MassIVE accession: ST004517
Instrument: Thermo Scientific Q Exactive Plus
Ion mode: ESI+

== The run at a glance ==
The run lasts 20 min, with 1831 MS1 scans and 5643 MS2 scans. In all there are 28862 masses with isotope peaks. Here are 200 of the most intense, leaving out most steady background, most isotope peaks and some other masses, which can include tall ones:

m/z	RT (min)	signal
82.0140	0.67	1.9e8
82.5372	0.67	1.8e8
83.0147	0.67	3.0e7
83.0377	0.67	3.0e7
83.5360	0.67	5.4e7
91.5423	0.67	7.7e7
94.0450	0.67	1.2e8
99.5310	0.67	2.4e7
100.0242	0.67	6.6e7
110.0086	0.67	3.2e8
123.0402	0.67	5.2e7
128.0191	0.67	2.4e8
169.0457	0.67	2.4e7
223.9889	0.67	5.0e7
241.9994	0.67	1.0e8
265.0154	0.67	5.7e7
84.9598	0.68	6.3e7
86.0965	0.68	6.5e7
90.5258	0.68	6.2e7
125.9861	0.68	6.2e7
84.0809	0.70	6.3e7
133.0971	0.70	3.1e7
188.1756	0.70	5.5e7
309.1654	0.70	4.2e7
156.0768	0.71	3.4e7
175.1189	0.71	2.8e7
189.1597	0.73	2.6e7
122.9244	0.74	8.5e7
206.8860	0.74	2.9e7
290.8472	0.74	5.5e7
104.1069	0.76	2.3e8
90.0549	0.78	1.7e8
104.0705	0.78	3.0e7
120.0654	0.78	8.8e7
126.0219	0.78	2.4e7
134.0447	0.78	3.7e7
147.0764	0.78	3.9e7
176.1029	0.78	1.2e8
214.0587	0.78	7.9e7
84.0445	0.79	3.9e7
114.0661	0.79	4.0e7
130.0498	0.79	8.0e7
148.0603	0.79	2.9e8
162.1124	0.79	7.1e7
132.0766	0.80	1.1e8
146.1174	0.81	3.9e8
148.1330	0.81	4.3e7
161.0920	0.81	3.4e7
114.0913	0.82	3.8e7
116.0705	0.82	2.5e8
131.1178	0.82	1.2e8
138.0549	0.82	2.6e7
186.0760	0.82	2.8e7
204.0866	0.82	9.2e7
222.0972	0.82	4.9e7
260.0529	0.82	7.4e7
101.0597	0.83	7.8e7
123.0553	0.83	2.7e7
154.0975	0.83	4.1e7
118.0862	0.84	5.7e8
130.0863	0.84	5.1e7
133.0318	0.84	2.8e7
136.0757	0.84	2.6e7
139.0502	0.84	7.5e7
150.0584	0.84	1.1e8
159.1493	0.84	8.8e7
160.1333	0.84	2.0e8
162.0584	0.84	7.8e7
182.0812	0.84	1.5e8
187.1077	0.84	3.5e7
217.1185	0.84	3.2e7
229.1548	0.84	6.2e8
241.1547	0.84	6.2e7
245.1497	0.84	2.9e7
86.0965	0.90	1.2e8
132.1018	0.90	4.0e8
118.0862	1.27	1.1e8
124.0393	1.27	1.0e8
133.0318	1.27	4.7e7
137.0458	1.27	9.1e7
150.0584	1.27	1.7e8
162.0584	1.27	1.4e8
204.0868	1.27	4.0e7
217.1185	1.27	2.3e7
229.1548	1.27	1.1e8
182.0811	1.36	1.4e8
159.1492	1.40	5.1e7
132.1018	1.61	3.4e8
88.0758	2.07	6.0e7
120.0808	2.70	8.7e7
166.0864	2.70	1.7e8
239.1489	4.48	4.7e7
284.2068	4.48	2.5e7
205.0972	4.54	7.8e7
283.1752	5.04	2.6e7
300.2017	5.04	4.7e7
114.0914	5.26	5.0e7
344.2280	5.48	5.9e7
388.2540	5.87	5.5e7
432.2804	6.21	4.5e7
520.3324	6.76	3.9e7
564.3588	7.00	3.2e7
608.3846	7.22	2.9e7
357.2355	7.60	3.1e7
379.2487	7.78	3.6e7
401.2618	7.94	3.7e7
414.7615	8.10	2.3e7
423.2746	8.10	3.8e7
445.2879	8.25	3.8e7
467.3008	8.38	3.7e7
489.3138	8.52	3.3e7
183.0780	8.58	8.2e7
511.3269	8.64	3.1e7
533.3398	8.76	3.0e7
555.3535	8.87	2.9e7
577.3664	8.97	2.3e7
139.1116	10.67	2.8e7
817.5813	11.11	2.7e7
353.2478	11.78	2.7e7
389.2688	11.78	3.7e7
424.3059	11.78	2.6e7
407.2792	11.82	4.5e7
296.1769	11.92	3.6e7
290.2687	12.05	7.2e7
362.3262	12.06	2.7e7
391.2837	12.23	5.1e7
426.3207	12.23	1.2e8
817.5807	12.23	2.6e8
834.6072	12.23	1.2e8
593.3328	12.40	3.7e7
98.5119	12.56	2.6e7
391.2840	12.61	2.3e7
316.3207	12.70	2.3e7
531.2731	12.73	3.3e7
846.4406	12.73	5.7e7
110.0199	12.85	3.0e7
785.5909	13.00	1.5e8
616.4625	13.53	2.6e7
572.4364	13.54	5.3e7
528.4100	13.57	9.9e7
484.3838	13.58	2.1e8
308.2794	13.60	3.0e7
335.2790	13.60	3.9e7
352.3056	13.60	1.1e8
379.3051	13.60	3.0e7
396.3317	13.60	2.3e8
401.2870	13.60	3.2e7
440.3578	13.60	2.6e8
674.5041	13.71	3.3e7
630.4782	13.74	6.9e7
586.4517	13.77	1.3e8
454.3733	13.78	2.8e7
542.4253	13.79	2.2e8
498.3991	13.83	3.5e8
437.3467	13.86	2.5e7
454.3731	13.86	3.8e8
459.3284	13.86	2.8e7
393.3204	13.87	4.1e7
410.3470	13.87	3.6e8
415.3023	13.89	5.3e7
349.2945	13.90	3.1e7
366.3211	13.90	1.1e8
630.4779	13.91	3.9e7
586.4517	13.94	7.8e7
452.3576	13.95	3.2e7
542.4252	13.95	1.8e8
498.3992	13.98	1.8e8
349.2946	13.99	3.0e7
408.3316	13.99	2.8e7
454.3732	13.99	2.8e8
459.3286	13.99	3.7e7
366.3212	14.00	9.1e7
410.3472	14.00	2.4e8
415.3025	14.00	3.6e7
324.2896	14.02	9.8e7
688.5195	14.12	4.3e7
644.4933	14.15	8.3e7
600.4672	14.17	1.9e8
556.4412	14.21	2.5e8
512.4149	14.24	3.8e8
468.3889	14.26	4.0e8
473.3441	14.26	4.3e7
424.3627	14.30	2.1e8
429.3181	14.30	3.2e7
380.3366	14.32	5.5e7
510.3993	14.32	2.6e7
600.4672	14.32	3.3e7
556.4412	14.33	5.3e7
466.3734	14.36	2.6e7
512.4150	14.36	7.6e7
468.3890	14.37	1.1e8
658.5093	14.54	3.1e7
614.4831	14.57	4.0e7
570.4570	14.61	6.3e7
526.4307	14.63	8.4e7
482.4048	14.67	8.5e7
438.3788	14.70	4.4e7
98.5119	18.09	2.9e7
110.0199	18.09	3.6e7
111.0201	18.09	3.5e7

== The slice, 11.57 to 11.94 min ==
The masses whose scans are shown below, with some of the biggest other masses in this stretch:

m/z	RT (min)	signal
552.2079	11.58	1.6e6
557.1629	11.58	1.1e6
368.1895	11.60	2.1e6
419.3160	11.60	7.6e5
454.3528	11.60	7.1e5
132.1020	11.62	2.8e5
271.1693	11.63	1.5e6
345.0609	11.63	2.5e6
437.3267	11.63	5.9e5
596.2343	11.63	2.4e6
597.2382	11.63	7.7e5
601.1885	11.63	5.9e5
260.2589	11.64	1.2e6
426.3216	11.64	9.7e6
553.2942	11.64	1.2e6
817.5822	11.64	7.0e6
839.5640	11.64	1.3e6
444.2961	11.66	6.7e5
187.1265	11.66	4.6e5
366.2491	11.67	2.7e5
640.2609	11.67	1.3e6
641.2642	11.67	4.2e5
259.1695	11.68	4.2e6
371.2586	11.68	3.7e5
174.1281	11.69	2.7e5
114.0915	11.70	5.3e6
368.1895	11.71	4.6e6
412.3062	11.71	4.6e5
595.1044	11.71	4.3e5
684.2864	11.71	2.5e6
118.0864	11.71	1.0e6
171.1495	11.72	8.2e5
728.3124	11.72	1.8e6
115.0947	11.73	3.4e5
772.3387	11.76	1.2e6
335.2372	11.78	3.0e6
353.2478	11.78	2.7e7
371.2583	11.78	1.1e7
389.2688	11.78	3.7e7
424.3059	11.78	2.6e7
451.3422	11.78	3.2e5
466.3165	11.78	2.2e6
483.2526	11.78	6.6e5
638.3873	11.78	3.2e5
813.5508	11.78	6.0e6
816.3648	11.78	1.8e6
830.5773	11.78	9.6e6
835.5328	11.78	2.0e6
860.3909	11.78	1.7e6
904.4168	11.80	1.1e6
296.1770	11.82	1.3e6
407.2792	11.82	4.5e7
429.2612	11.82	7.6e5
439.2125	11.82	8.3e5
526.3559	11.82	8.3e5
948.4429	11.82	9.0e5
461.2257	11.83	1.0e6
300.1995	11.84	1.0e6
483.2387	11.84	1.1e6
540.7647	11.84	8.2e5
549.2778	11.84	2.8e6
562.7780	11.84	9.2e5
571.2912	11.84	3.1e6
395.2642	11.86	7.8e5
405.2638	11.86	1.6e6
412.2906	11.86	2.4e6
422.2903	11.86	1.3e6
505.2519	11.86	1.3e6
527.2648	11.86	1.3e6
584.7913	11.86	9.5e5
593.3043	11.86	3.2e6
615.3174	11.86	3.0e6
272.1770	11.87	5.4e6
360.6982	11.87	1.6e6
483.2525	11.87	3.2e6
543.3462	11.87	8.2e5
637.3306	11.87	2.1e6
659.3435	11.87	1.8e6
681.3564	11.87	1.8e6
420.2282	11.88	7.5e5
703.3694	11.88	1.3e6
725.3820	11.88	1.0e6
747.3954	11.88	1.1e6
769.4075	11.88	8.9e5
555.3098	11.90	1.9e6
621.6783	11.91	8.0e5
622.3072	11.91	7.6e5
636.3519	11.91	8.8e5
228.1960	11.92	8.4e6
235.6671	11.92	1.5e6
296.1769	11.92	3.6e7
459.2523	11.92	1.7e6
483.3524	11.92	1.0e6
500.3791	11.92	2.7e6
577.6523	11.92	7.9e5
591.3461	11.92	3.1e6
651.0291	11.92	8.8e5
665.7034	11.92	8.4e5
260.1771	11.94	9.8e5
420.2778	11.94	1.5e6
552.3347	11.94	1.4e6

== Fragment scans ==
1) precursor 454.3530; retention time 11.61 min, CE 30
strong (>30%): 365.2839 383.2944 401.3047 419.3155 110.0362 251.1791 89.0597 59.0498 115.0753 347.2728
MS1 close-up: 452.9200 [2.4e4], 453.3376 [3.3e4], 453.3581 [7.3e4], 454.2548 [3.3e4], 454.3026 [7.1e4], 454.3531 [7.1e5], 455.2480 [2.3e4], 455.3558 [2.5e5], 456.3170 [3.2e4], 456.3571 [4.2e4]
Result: C26H48NO5+; most likely C26H44O5 as [M+NH4]+. No structure assigned. Likely class: Steroids and steroid derivatives.
Annotated peaks:
- 419.3155: C26H43O4+
- 401.3047: C26H41O3+
- 383.2944: C26H39O2+
- 365.2839: C26H37O+
- 115.0753: C6H11O2+
- 110.0362: C6H6O2+•
- 59.0498: C3H7O+

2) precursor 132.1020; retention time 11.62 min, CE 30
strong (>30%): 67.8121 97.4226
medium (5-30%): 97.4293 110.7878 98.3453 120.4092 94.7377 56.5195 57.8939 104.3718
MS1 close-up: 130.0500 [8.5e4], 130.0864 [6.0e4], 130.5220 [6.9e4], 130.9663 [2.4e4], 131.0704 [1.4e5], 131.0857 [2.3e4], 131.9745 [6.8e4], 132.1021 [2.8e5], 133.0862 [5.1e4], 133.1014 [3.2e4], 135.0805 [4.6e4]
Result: Tentative composition C6H14NO2+. This scan alone may not settle the call. Much of the strong signal is not assigned to this ion.

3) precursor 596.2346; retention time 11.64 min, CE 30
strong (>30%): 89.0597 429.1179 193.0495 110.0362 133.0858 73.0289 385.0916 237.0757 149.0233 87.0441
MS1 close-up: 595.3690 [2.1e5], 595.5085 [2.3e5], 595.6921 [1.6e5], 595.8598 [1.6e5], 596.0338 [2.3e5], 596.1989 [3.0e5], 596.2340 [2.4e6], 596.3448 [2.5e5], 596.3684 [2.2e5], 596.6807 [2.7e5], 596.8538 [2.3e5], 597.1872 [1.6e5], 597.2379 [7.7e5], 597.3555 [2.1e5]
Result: Tentative composition C28H38NO13+. The spectrum may be mixed.
Annotated peaks:
- 237.0757: C12H13O5+
- 193.0495: C10H9O4+
- 149.0233: C8H5O3+
- 110.0362: C6H6O2+•
- 89.0597: C4H9O2+
- 87.0441: C4H7O2+
- 73.0289: C3H5O2+

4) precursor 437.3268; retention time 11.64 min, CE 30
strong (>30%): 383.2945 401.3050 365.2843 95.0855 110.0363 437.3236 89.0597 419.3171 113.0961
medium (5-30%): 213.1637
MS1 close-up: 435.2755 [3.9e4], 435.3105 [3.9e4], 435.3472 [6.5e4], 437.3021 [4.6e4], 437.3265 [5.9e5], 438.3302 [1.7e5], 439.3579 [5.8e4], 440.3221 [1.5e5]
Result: Precursor loses H2O to 419.3171, 2 H2O to 401.3050, 3 H2O to 383.2945. Low-mass fragments fit 113.0961 C7H13O+, 95.0855 C7H11+, 89.0597 C4H9O2+. Commonly read as 89.0597 (polyethylene glycol unit), though other structures fit. No formula scored well. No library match. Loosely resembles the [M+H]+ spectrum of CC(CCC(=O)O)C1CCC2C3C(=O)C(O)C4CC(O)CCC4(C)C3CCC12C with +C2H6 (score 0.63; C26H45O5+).

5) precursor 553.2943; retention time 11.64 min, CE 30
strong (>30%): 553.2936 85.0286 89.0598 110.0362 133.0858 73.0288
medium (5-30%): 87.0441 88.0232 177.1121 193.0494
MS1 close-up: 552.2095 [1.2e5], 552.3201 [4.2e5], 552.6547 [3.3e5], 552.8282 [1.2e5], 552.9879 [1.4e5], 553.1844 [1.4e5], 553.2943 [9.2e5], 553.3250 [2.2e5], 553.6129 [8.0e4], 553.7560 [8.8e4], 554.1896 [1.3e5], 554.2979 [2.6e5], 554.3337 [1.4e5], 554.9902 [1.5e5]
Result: Tentative composition C28H45N2O7S+. This ion alone may not settle the call. The spectrum may be mixed.
Annotated peaks:
- 553.2936: C28H45N2O7S+ (precursor)
- 193.0494: C10H9O4+
- 110.0362: C6H6O2+•
- 87.0441: C4H7O2+
- 85.0286: C4H5O2+
- 73.0288: C3H5O2+

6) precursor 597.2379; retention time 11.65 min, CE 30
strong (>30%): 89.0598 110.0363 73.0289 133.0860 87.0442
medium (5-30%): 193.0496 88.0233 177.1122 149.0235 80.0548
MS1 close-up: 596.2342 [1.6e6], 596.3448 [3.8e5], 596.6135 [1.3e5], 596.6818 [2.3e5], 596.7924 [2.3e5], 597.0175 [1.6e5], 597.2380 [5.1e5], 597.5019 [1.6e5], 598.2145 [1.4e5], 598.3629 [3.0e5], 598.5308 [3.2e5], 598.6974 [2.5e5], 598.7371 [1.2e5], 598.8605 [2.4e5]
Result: Low-mass fragments fit 89.0598 C4H9O2+, 87.0442 C4H7O2+, 73.0289 C3H5O2+. Commonly read as 89.0598 (polyethylene glycol unit), though other structures fit. No formula scored well. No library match. The spectrum may be mixed.

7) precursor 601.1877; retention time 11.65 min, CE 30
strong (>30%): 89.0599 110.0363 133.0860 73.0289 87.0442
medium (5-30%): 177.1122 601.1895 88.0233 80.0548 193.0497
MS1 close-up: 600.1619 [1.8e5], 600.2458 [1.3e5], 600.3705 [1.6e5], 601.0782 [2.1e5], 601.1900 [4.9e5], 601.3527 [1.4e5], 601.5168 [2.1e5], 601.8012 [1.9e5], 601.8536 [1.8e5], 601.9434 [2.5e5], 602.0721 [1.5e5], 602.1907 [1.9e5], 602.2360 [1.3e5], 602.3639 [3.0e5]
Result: Tentative composition C28H34NaO13+. This ion alone may not settle the call. The spectrum may be mixed.
Annotated peaks:
- 601.1895: C28H34NaO13+ (precursor)
- 193.0497: C10H9O4+
- 177.1122: C8H17O4+
- 110.0363: C6H6O2+•
- 89.0599: C4H9O2+
- 87.0442: C4H7O2+
- 73.0289: C3H5O2+

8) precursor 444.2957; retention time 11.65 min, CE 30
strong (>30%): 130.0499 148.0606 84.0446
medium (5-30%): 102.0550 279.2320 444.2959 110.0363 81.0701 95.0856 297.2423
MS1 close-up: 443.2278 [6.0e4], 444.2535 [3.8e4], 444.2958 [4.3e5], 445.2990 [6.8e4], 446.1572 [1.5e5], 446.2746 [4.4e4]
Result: Tentatively 2-(17-carboxyheptadecanoylamino)pentanedioic acid, O=C(O)CCCCCCCCCCCCCCCCC(=O)NC(CCC(=O)O)C(=O)O or a related isomer (C23H41NO7, [M+H]+).
Annotated peaks:
- 444.2959: C23H42NO7+ (precursor)
- 297.2423: C18H33O3+
- 279.2320: C18H31O2+
- 148.0606: C5H10NO4+
- 130.0499: C5H8NO3+
- 102.0550: C4H8NO2+
- 95.0856: C7H11+
- 84.0446: C4H6NO+
- 81.0701: C6H9+
Ranked candidates for C23H41NO7 [M+H]+:
- 2-(17-carboxyheptadecanoylamino)pentanedioic acid, O=C(O)CCCCCCCCCCCCCCCCC(=O)NC(CCC(=O)O)C(=O)O: 0.17
- O=C(O)CCC(NC(=O)CCCCCCCC1OC1CCCCCCCCO)C(=O)O (in silico): 0.05
- CCCCCCC(O)CC1OC1CCCCCCCC(=O)NC(CCC(=O)O)C(=O)O (in silico): 0.04
- none of these: 0.74

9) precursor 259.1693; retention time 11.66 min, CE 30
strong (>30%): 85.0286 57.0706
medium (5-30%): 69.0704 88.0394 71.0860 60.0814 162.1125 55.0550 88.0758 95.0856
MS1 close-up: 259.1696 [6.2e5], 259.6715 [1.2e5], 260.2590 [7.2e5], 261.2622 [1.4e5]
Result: Tentative composition C17H23O2+. The call may need more than this one scan.
Annotated peaks:
- 95.0856: C7H11+
- 85.0286: C4H5O2+
- 71.0860: C5H11+
- 69.0704: C5H9+
- 57.0706: C4H9+
- 55.0550: C4H7+

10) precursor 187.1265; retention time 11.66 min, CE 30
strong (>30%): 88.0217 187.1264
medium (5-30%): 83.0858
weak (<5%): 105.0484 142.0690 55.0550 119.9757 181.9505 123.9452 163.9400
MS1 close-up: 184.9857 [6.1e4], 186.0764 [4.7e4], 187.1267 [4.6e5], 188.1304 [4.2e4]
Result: Tentatively 3-cyclohexyl-1,1-dimethylthiourea, CN(C)C(=S)NC1CCCCC1 or a related isomer (C9H18N2S, [M+H]+).
Annotated peaks:
- 187.1264: C9H19N2S+ (precursor)
- 142.0690: C7H12NS+
- 105.0484: C3H9N2S+
- 88.0217: C3H6NS+
- 83.0858: C6H11+
- 55.0550: C4H7+
Ranked candidates for C9H18N2S [M+H]+:
- 3-cyclohexyl-1,1-dimethylthiourea, CN(C)C(=S)NC1CCCCC1: 0.47
- none of these: 0.53

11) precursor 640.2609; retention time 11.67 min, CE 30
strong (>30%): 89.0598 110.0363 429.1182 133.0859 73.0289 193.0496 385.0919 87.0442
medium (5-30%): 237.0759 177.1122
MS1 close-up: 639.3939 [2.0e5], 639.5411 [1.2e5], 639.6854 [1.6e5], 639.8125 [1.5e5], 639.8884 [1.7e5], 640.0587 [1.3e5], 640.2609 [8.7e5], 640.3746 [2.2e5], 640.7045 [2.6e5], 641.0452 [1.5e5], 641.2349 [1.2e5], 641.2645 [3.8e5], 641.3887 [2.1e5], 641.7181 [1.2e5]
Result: Low-mass fragments fit 89.0598 C4H9O2+, 87.0442 C4H7O2+, 73.0289 C3H5O2+. Commonly read as 89.0598 (polyethylene glycol unit), though other structures fit. No formula scored well. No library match. The spectrum may be mixed.

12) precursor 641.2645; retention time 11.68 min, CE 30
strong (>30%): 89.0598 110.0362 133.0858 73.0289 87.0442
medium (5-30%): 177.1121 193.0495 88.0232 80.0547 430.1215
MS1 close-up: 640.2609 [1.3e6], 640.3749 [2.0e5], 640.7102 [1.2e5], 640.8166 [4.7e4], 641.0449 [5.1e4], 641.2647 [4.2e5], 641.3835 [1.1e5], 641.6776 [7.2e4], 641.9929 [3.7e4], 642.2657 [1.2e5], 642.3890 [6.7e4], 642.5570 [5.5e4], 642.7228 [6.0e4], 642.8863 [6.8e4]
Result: Low-mass fragments fit 89.0598 C4H9O2+, 87.0442 C4H7O2+, 73.0289 C3H5O2+. Commonly read as 89.0598 (polyethylene glycol unit), though other structures fit. No formula scored well. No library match. The spectrum may be mixed.

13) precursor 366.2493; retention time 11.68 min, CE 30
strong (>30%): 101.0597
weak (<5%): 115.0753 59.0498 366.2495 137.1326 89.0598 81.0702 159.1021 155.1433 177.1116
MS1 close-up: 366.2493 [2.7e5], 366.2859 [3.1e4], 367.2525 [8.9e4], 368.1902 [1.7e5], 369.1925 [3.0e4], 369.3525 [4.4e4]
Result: Formula candidates: C17H36NO7+, score 0.82. If right, neutral C17H32O7, [M+NH4]+. Assuming C17H36NO7+: assigned product ions: 115.0753 C6H11O2+, 101.0597 C5H9O2+. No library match.

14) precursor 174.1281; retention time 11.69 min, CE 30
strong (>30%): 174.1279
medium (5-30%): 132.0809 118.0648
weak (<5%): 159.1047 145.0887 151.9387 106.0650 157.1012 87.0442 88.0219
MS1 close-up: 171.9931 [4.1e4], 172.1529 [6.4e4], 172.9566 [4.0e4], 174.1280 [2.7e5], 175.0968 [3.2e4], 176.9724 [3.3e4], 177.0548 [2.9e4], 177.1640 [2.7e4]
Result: [M+H]+ of C12H15N; probably 2,2,4-Trimethyl-1,2-dihydroquinoline, CC1=CC(C)(C)Nc2ccccc21 or a near isomer.
Annotated peaks:
- 174.1279: C12H16N+ (precursor)
- 159.1047: C11H13N+•
- 157.1012: C12H13+
- 145.0887: C10H11N+•
- 132.0809: C9H10N+
- 118.0648: C8H8N+
- 106.0650: C7H8N+
Ranked candidates for C12H15N [M+H]+:
- 2,2,4-Trimethyl-1,2-dihydroquinoline, CC1=CC(C)(C)Nc2ccccc21: 0.42
- none of these: 0.58

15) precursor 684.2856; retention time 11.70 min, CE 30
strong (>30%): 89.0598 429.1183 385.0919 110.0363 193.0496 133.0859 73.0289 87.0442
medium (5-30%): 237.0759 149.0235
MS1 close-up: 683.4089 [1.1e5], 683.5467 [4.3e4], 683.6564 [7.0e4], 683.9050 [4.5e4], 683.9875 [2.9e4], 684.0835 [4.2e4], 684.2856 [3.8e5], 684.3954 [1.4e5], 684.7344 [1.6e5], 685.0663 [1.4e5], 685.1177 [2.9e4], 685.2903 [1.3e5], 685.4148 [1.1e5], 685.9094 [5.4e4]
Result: Tentative composition C32H46NO15+. The spectrum may be mixed.
Annotated peaks:
- 237.0759: C12H13O5+
- 193.0496: C10H9O4+
- 149.0235: C8H5O3+
- 110.0363: C6H6O2+•
- 89.0598: C4H9O2+
- 87.0442: C4H7O2+
- 73.0289: C3H5O2+

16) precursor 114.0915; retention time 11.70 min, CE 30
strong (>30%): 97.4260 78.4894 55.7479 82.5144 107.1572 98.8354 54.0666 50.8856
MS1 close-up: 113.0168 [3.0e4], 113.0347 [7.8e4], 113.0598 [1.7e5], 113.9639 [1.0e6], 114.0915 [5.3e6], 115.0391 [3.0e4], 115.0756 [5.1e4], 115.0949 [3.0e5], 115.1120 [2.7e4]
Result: Tentative composition C6H12NO+. This scan alone may not settle the call. Much of the strong signal is not assigned to this ion.

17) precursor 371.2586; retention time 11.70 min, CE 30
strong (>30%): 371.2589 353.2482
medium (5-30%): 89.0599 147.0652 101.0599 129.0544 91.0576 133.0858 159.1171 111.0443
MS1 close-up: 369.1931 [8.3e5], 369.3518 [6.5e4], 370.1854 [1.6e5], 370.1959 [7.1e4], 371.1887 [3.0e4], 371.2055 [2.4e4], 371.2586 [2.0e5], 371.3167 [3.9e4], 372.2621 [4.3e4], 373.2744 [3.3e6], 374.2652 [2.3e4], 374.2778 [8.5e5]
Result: Tentative composition C24H35O3+.
Annotated peaks:
- 371.2589: C24H35O3+ (precursor)
- 353.2482: C24H33O2+
- 159.1171: C12H15+
- 129.0544: C6H9O3+
- 111.0443: C6H7O2+
- 101.0599: C5H9O2+

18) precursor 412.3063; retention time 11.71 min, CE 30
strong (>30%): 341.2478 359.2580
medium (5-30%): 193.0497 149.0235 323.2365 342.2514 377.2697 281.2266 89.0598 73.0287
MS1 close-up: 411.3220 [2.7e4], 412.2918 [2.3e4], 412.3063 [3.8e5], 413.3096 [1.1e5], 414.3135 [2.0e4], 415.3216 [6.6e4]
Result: [M+NH4]+ of C23H38O5; probably Norcholic acid, CC(CC(=O)O)C1CCC2C3C(O)CC4CC(O)CCC4(C)C3CC(O)C12C or a near isomer. Likely class: Steroids and steroid derivatives.
Annotated peaks:
- 377.2697: C23H37O4+
- 359.2580: C23H35O3+
- 341.2478: C23H33O2+
- 323.2365: C23H31O+
- 281.2266: C21H29+
- 193.0497: C10H9O4+
- 149.0235: C8H5O3+
- 73.0287: C3H5O2+
Ranked candidates for C23H38O5 [M+NH4]+:
- Norcholic acid, CC(CC(=O)O)C1CCC2C3C(O)CC4CC(O)CCC4(C)C3CC(O)C12C: 0.28
- CC(CCC(=O)O)C1CCC2C1C(O)CC1C2C(O)CC2CC(O)CCC21C: 0.07
- CC(CCC(=O)O)C1CCC2C3C(O)CC4CC(O)CCC4C3CC(O)C12C: 0.05
- Noravicholic acid, CC(CC(=O)O)C1C(O)CC2C3C(O)CC4CC(O)CCC4(C)C3CCC21C: 0.03
- none of these: 0.57

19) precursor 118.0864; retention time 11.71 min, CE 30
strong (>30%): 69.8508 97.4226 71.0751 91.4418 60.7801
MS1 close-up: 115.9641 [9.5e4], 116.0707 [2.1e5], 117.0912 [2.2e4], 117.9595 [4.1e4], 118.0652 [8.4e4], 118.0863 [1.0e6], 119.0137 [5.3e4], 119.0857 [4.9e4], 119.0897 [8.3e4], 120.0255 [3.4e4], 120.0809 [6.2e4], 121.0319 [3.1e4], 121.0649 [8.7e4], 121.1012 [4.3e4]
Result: Tentative composition C5H12NO2+. This scan alone may not settle the call. Much of the strong signal is not assigned to this ion.

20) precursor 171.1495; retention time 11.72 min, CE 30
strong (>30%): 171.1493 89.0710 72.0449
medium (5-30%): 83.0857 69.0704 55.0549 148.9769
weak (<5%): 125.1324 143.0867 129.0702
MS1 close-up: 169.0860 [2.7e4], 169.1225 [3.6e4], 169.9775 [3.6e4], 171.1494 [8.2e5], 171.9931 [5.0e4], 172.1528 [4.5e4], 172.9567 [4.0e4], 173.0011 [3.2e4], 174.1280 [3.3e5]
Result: C9H19N2O+; most likely C9H18N2O as [M+H]+. No structure assigned.
Annotated peaks:
- 171.1493: C9H19N2O+ (precursor)
- 89.0710: C3H9N2O+
- 83.0857: C6H11+
- 72.0449: C3H6NO+
- 69.0704: C5H9+
- 55.0549: C4H7+
Ranked candidates for C9H18N2O [M+H]+:
- 3-Cyclohexyl-1,1-dimethylurea, CN(C)C(=O)NC1CCCCC1: 0.28
- none of these: 0.72

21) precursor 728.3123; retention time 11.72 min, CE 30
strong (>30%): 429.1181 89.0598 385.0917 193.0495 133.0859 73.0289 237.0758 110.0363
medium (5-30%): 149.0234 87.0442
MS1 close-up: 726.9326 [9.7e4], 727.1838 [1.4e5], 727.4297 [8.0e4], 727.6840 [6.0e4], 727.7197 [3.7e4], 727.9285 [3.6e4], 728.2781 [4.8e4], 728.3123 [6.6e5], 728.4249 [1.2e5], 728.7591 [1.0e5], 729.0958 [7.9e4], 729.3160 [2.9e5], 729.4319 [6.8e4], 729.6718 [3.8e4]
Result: C34H50NO16+; most likely C34H46O16 as [M+NH4]+. No structure assigned.
Annotated peaks:
- 385.0917: C20H17O8+
- 237.0758: C12H13O5+
- 193.0495: C10H9O4+
- 149.0234: C8H5O3+
- 110.0363: C6H6O2+•
- 89.0598: C4H9O2+
- 87.0442: C4H7O2+
- 73.0289: C3H5O2+
Ranked candidates for C34H46O16 [M+NH4]+:
- O=C(OCCOCCOCCOCCO)c1ccc(C(=O)OCCOC(=O)c2ccc(C(=O)OCCOCCOCCOCCO)cc2)cc1 (in silico): 0.12
- O=C(OCCOCCOCCOCCO)c1cccc(C(=O)OCCOC(=O)c2cccc(C(=O)OCCOCCOCCOCCO)c2)c1 (in silico): 0.03
- none of these: 0.85

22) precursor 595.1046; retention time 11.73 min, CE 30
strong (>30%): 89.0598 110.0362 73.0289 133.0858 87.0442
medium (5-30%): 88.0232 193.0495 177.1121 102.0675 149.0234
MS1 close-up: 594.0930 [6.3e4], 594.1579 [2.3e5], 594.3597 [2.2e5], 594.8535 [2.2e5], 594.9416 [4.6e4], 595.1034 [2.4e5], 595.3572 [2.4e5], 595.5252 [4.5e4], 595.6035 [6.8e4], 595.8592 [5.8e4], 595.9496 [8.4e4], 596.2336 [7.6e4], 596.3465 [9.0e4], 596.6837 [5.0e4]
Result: Low-mass fragments fit 89.0598 C4H9O2+, 87.0442 C4H7O2+, 73.0289 C3H5O2+. Commonly read as 89.0598 (polyethylene glycol unit), though other structures fit. Formula candidates: C24H23N2O16+, score 0.14. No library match. The spectrum may be mixed.

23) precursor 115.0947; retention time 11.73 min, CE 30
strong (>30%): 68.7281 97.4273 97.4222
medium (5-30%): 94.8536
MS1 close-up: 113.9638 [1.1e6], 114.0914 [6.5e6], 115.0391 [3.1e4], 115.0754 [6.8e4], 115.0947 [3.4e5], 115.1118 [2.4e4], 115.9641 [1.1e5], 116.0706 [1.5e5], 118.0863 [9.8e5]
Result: Tentative composition C6H12NO+. The selected precursor is its M+1 isotope peak.

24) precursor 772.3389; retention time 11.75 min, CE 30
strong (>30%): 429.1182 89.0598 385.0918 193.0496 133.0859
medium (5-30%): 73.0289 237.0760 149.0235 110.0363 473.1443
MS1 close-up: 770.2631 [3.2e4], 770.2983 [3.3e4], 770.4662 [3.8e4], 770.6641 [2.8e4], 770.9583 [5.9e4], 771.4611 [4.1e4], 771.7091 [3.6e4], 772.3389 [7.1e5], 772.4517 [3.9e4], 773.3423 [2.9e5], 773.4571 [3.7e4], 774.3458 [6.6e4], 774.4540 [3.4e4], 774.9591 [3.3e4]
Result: C36H54NO17+; most likely C36H50O17 as [M+NH4]+. No structure assigned.
Annotated peaks:
- 385.0918: C20H17O8+
- 237.0760: C12H13O5+
- 193.0496: C10H9O4+
- 149.0235: C8H5O3+
- 110.0363: C6H6O2+•
- 89.0598: C4H9O2+
- 73.0289: C3H5O2+

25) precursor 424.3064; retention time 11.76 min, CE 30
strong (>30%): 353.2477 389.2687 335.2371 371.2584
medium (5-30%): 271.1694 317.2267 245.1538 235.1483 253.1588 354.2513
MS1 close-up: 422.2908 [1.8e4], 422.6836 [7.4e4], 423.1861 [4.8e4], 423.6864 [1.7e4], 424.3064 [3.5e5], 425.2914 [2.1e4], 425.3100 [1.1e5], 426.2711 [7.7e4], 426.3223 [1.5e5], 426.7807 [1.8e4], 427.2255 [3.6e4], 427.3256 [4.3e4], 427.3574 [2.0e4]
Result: Tentatively 7-Ketodeoxycholic acid, CC(CCC(=O)O)C1CCC2C3C(=O)CC4CC(O)CCC4(C)C3CC(O)C12C (C24H38O5, [M+NH4]+).
Annotated peaks:
- 389.2687: C24H37O4+
- 371.2584: C24H35O3+
- 353.2477: C24H33O2+
- 335.2371: C24H31O+
Ranked candidates for C24H38O5 [M+NH4]+:
- 7-Ketodeoxycholic acid, CC(CCC(=O)O)C1CCC2C3C(=O)CC4CC(O)CCC4(C)C3CC(O)C12C: 0.67
- none of these: 0.33

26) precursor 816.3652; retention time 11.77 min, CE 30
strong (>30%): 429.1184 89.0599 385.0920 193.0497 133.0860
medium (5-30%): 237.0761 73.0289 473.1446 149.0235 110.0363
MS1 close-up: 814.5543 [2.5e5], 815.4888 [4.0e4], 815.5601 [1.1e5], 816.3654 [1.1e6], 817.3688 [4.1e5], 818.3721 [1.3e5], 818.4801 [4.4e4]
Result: C38H58NO18+; most likely C38H54O18 as [M+NH4]+. No structure assigned.
Annotated peaks:
- 429.1184: C22H21O9+
- 385.0920: C20H17O8+
- 237.0761: C12H13O5+
- 193.0497: C10H9O4+
- 149.0235: C8H5O3+
- 110.0363: C6H6O2+•
- 89.0599: C4H9O2+
- 73.0289: C3H5O2+

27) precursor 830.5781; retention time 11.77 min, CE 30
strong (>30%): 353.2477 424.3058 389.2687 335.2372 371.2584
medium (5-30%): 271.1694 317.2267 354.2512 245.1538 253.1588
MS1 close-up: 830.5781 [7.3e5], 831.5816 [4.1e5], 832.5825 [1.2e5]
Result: Elutes with scan 25, and the two masses fit one molecule, C24H38O5, as [M+NH4]+ there and [2M+NH4]+ here. Without that clue: Tentatively 3-alpha-7-beta-12-keto, CC(CCC(=O)O)C1CCC2C3C(O)CC4CC(O)CCC4(C)C3CC(=O)C12C (C24H38O5, [2M+NH4]+). This ion alone may not settle the call.
Annotated peaks:
- 424.3058: C24H42NO5+
- 389.2687: C24H37O4+
- 371.2584: C24H35O3+
- 353.2477: C24H33O2+
- 335.2372: C24H31O+
- 317.2267: C24H29+
- 271.1694: C18H23O2+
- 253.1588: C18H21O+
- 245.1538: C16H21O2+

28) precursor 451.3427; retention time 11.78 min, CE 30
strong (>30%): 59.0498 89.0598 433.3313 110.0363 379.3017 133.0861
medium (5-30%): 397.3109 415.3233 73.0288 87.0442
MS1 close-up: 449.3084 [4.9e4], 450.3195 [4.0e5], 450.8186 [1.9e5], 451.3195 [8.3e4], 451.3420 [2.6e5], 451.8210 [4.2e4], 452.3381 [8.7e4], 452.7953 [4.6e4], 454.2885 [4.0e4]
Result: Tentative composition C27H47O5+. The spectrum may be mixed.
Annotated peaks:
- 433.3313: C27H45O4+
- 397.3109: C27H41O2+
- 110.0363: C6H6O2+•
- 87.0442: C4H7O2+
- 73.0288: C3H5O2+
- 59.0498: C3H7O+

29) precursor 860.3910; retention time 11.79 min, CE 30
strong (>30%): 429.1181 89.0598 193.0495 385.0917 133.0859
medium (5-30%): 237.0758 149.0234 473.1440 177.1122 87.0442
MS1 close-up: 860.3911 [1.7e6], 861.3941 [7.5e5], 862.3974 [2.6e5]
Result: C40H62NO19+; most likely C40H58O19 as [M+NH4]+. No structure assigned.
Annotated peaks:
- 473.1440: C24H25O10+
- 429.1181: C22H21O9+
- 385.0917: C20H17O8+
- 237.0758: C12H13O5+
- 193.0495: C10H9O4+
- 177.1122: C8H17O4+
- 149.0234: C8H5O3+
- 89.0598: C4H9O2+
- 87.0442: C4H7O2+

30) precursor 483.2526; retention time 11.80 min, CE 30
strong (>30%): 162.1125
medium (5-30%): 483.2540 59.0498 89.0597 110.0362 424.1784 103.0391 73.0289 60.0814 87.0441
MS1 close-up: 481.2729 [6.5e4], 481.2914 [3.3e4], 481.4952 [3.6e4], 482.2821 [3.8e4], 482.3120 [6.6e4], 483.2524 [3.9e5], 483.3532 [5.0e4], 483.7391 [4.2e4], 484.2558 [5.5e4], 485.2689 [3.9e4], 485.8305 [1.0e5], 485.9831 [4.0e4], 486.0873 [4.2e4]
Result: Low-mass fragments fit 162.1125 C7H16NO3+, 103.0391 C4H7O3+, 89.0597 C4H9O2+, 87.0441 C4H7O2+, 73.0289 C3H5O2+, 60.0814 C3H10N+, 59.0498 C3H7O+. Formula candidates: C24H39N2O6S+, score 0.23. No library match.

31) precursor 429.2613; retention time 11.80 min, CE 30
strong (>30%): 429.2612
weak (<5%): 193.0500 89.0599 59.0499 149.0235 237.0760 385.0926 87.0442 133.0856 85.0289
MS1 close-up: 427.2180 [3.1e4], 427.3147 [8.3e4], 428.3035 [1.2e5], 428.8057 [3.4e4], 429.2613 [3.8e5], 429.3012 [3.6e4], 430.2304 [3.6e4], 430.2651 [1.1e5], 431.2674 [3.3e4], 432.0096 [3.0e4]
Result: Tentative composition C24H38NaO5+. Likely class: Steroids and steroid derivatives. This ion alone may not settle the call.
Annotated peaks:
- 429.2612: C24H38NaO5+ (precursor)
- 237.0760: C12H13O5+
- 193.0500: C10H9O4+
- 149.0235: C8H5O3+
- 87.0442: C4H7O2+
- 85.0289: C4H5O2+
- 59.0499: C3H7O+

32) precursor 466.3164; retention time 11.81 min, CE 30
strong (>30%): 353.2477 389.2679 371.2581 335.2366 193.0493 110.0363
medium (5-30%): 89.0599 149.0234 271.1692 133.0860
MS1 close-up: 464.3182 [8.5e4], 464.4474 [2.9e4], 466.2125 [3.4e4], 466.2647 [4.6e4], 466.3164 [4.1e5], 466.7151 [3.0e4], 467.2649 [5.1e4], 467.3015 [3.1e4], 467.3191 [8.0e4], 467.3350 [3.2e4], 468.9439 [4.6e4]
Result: C26H44NO6+; most likely C26H40O6 as [M+NH4]+. No structure assigned. Likely class: Steroids and steroid derivatives.
Annotated peaks:
- 389.2679: C24H37O4+
- 371.2581: C24H35O3+
- 353.2477: C24H33O2+
- 335.2366: C24H31O+
- 193.0493: C10H9O4+
- 149.0234: C8H5O3+
- 110.0363: C6H6O2+•
Ranked candidates for C26H40O6 [M+NH4]+:
- CC(=O)OC1CC2CC(O)CCC2(C)C2CC(=O)C3(C)C(C(C)CCC(=O)O)CCC3C12: 0.08
- CC(=O)OC1CC2C(C(=O)CC3CC(O)CCC32C)C2CCC(C(C)CCC(=O)O)C12C (in silico): 0.03
- none of these: 0.89

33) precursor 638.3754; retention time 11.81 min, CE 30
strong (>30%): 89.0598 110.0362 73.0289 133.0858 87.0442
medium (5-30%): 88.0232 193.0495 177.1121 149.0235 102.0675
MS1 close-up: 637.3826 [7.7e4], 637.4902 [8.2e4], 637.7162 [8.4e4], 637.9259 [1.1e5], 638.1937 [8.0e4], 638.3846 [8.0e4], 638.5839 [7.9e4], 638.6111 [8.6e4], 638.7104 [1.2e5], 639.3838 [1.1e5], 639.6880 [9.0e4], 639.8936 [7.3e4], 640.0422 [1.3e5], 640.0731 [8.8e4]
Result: Low-mass fragments fit 89.0598 C4H9O2+, 87.0442 C4H7O2+, 73.0289 C3H5O2+. Commonly read as 89.0598 (polyethylene glycol unit), though other structures fit. Formula candidates: C30H56NO13+, score 0.44. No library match.

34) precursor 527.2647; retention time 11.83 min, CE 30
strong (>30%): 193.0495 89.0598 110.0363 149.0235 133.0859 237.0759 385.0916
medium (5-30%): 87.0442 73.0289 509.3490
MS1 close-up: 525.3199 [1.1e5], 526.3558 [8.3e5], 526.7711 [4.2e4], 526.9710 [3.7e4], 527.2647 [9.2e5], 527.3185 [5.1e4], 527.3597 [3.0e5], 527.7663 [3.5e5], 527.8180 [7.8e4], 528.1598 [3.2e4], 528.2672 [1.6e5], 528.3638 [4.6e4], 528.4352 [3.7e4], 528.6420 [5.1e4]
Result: Formula candidates: C30H39O8+, score 0.58. Assuming C30H39O8+: peaks explained: 385.0916 C20H17O8+, 237.0759 C12H13O5+, 193.0495 C10H9O4+, 149.0235 C8H5O3+, 87.0442 C4H7O2+, 73.0289 C3H5O2+. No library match.

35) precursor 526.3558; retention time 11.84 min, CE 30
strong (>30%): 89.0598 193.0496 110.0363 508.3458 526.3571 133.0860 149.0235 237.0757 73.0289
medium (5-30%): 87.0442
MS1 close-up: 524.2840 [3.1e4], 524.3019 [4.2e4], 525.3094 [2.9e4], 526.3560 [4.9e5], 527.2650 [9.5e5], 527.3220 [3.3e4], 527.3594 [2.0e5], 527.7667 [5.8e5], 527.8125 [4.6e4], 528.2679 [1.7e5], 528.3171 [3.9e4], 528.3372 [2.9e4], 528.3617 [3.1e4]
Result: C29H52NO5S+; most likely C29H51NO5S as [M+H]+. No structure assigned.
Annotated peaks:
- 526.3571: C29H52NO5S+ (precursor)
- 508.3458: C29H50NO4S+
- 237.0757: C12H13O5+
- 193.0496: C10H9O4+
- 149.0235: C8H5O3+
- 110.0363: C6H6O2+•
- 87.0442: C4H7O2+
- 73.0289: C3H5O2+

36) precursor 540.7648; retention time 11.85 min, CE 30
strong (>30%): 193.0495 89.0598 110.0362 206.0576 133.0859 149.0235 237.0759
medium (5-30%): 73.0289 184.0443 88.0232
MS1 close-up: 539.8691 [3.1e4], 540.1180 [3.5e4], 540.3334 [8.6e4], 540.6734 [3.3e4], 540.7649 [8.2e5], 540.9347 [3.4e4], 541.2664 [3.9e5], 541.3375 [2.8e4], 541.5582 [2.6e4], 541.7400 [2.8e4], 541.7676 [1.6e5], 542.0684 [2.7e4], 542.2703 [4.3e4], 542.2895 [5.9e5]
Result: Low-mass fragments fit 89.0598 C4H9O2+, 73.0289 C3H5O2+. Commonly read as 89.0598 (polyethylene glycol unit), though other structures fit. No formula scored well. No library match.

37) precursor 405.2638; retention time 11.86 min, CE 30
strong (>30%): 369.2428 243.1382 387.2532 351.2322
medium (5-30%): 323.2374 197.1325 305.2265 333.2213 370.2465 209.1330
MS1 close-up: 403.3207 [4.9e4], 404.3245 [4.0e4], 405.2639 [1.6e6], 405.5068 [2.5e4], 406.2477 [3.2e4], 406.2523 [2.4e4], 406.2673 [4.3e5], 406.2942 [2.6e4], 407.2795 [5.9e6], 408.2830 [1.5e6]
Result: C24H37O5+; most likely C24H36O5 as [M+H]+. No structure assigned.
Annotated peaks:
- 387.2532: C24H35O4+
- 369.2428: C24H33O3+
- 351.2322: C24H31O2+
- 333.2213: C24H29O+
- 323.2374: C23H31O+
- 305.2265: C23H29+
- 243.1382: C16H19O2+
- 209.1330: C16H17+
- 197.1325: C15H17+
Ranked candidates:
- 7beta-hydroxy-3,12-dioxo-5beta-cholan-24-oate, CC(CCC(=O)O)C1CCC2C3C(O)CC4CC(=O)CCC4(C)C3CC(=O)C12C as [M+H]+: 0.17
- 3alpha,12alpha-Dihydroxy-6-oxo-5beta-chol-7-en-24-oic Acid, CC(CCC(=O)O)C1CCC2C3=CC(=O)C4CC(O)CCC4(C)C3CC(O)C21C as [M+H]+: 0.11
- CC(CCC(=O)O)C1CCC2C3C(O)CC4CC(O)CCC4(C)C3C(=O)C(O)C12C as [M+H-H2O]+: 0.04
- CC12CCC(O)CC1CC(=O)C1(C)C2CC(=O)C2(C)C(CCCC(=O)O)CCC21 as [M+H]+: 0.03
- none of these: 0.65

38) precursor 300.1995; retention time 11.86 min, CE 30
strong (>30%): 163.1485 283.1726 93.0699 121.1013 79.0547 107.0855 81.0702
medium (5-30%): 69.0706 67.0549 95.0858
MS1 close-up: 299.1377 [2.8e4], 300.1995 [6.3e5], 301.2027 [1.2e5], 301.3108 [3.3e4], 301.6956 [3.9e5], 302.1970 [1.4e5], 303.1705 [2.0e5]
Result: Composition C16H30NO2S+; not identified further.
Annotated peaks:
- 283.1726: C16H27O2S+
- 163.1485: C12H19+
- 121.1013: C9H13+
- 107.0855: C8H11+
- 95.0858: C7H11+
- 93.0699: C7H9+
- 81.0702: C6H9+
- 79.0547: C6H7+
- 69.0706: C5H9+
- 67.0549: C5H7+

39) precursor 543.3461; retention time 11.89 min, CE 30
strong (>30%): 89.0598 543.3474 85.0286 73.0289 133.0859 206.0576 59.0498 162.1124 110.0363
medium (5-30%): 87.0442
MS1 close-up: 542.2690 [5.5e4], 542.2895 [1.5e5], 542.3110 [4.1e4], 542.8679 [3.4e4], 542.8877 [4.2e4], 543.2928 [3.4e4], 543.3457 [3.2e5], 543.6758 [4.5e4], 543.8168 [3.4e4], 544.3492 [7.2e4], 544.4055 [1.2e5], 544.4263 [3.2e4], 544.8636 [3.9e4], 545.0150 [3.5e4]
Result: Low-mass fragments fit 162.1124 C7H16NO3+, 89.0598 C4H9O2+, 87.0442 C4H7O2+, 85.0286 C4H5O2+, 73.0289 C3H5O2+, 59.0498 C3H7O+. Commonly read as 89.0598 (polyethylene glycol unit), though other structures fit. Formula candidates: C28H51N2O6S+, score 0.40. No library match.

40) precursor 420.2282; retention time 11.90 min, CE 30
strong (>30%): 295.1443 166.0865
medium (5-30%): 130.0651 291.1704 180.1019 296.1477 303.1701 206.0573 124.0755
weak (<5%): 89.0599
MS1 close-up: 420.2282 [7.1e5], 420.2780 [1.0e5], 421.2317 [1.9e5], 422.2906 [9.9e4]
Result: Tentative composition C25H30N3O3+.
Annotated peaks:
- 303.1701: C17H23N2O3+
- 295.1443: C18H19N2O2+
- 291.1704: C16H23N2O3+
- 180.1019: C10H14NO2+
- 166.0865: C9H12NO2+
- 130.0651: C9H8N+
- 124.0755: C7H10NO+

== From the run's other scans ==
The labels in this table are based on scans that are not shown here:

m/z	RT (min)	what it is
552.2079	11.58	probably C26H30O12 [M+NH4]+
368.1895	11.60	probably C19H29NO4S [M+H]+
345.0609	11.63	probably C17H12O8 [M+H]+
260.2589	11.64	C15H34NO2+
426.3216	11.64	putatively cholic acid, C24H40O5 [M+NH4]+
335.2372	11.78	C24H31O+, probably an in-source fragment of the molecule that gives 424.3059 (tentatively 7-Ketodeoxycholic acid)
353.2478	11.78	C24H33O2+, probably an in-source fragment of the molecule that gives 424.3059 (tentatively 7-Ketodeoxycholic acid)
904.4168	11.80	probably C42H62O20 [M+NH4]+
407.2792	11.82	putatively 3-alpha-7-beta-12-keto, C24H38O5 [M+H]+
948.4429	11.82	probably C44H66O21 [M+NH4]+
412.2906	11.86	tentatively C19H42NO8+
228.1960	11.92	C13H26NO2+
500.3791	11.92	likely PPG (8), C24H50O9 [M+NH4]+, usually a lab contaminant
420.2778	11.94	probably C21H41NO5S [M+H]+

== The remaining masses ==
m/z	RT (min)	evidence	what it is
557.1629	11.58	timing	probably [M+Na]+ of the molecule that gives 552.2079 (C26H30O12)
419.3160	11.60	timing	probably [M+H-H2O]+ of the molecule that gives 454.3528 (C26H44O5)
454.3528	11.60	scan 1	probably C26H44O5 [M+NH4]+
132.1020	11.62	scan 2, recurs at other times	tentatively C6H14NO2+ (the spectrum may be mixed) (perhaps background, or a peak's tail)
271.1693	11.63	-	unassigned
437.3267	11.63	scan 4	unassigned
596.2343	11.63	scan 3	tentatively C28H38NO13+ (the spectrum may be mixed)
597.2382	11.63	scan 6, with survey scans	probably an isotope peak of 596.2343
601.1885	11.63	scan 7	tentatively C28H34NaO13+ (the spectrum may be mixed)
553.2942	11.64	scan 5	tentatively C28H45N2O7S+ (the spectrum may be mixed)
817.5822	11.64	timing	probably [2M+H]+ of the molecule that gives 426.3216 (putatively cholic acid)
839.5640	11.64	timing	probably [2M+Na]+ of the molecule that gives 426.3216 (putatively cholic acid)
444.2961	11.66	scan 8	tentatively 2-(17-carboxyheptadecanoylamino)pentanedioic acid or an isomer, C23H41NO7 [M+H]+
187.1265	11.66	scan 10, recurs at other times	tentatively 3-cyclohexyl-1,1-dimethylthiourea or an isomer, C9H18N2S [M+H]+ (perhaps background, or a peak's tail)
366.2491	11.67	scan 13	unassigned
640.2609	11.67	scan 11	unassigned
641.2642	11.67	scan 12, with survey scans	probably an isotope peak of 640.2609
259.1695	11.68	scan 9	tentatively C17H23O2+
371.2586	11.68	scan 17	tentatively C24H35O3+
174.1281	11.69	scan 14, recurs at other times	likely 2,2,4-Trimethyl-1,2-dihydroquinoline or an isomer, C12H15N [M+H]+, usually a lab contaminant (perhaps background, or a peak's tail)
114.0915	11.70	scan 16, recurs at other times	tentatively C6H12NO+ (the spectrum may be mixed) (perhaps background, or a peak's tail)
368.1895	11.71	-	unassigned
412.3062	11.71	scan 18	likely Norcholic acid or an isomer, C23H38O5 [M+NH4]+
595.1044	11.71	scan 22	unassigned
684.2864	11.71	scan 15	tentatively C32H46NO15+ (the spectrum may be mixed)
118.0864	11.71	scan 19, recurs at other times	tentatively C5H12NO2+ (the spectrum may be mixed) (perhaps background, or a peak's tail)
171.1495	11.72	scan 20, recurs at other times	probably C9H18N2O [M+H]+ (perhaps background, or a peak's tail)
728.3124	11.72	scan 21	probably C34H46O16 [M+NH4]+
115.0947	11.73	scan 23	perhaps an isotope peak of C6H12NO+
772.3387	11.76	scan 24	probably C36H50O17 [M+NH4]+
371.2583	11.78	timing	probably [M+H-2H2O]+ of the molecule that gives 424.3059 (tentatively 7-Ketodeoxycholic acid)
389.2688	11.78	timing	probably [M+H-H2O]+ of the molecule that gives 424.3059 (tentatively 7-Ketodeoxycholic acid)
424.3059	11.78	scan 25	tentatively 7-Ketodeoxycholic acid, C24H38O5 [M+NH4]+
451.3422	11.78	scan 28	tentatively C27H47O5+ (the spectrum may be mixed)
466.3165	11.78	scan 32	probably C26H40O6 [M+NH4]+
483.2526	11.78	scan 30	unassigned
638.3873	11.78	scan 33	unassigned
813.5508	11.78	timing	probably [2M+H]+ of the molecule that gives 424.3059 (tentatively 7-Ketodeoxycholic acid)
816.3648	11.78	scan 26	probably C38H54O18 [M+NH4]+
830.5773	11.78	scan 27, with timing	tentatively 3-alpha-7-beta-12-keto, C24H38O5 [2M+NH4]+, though it may just be [2M+NH4]+ of the molecule that gives 424.3059 (tentatively 7-Ketodeoxycholic acid)
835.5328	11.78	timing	probably [2M+Na]+ of the molecule that gives 424.3059 (tentatively 7-Ketodeoxycholic acid)
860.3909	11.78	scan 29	probably C40H58O19 [M+NH4]+
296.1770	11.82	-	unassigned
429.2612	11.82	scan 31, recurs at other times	tentatively C24H38NaO5+ (perhaps background, or a peak's tail)
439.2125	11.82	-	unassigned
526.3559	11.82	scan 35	probably C29H51NO5S [M+H]+
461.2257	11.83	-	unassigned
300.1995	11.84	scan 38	C16H30NO2S+
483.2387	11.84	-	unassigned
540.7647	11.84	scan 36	unassigned
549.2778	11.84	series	probably a PEG-type polymer or detergent, one of a series 44.026 Da apart in neutral mass
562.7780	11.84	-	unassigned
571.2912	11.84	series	probably a PEG-type polymer or detergent, one of a series 44.026 Da apart in neutral mass
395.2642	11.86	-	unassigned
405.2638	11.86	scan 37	probably C24H36O5 [M+H]+
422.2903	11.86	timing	probably [M+NH4]+ of the molecule that gives 405.2638 (C24H36O5)
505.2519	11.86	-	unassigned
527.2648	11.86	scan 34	unassigned
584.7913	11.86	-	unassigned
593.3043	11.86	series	probably a PEG-type polymer or detergent, one of a series 44.026 Da apart in neutral mass
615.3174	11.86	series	probably a PEG-type polymer or detergent, one of a series 44.026 Da apart in neutral mass
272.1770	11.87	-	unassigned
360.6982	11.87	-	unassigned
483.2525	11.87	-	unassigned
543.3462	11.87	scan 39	unassigned
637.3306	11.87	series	probably a PEG-type polymer or detergent, one of a series 44.026 Da apart in neutral mass
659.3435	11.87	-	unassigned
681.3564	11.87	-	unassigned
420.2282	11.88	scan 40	tentatively C25H30N3O3+
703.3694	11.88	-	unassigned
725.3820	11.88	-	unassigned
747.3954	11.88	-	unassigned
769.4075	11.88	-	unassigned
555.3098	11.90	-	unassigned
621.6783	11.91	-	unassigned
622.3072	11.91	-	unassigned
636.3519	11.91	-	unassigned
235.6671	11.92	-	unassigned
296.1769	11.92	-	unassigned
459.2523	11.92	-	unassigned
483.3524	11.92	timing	probably [M+H]+ of the molecule that gives 500.3791 (likely PPG (8)), usually a lab contaminant
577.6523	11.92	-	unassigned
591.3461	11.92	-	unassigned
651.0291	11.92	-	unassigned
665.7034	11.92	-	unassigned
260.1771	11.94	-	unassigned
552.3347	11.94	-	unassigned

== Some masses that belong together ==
- At 11.58 min, 2 masses probably come from one molecule, C26H30O12: 552.2079 [M+NH4]+ and 557.1629 [M+Na]+.
- At 11.60 min, 2 masses probably come from one molecule, C26H44O5: 454.3528 [M+NH4]+ and 419.3160 [M+H-H2O]+.
- At 11.64 min, 3 masses probably come from one molecule, putatively cholic acid (C24H40O5): 426.3216 [M+NH4]+, 817.5822 [2M+H]+ and 839.5640 [2M+Na]+.
- At 11.78 min, 7 masses probably come from one molecule, tentatively 7-Ketodeoxycholic acid (C24H38O5): 424.3059 [M+NH4]+, 389.2688 [M+H-H2O]+, 371.2583 [M+H-2H2O]+, 813.5508 [2M+H]+, 835.5328 [2M+Na]+, 335.2372 fragment and 353.2478 fragment.
- At 11.86 min, 2 masses probably come from one molecule, C24H36O5: 405.2638 [M+H]+ and 422.2903 [M+NH4]+.
- At 11.92 min, 2 masses probably come from one molecule, likely PPG (8) (C24H50O9), usually a lab contaminant: 500.3791 [M+NH4]+ and 483.3524 [M+H]+.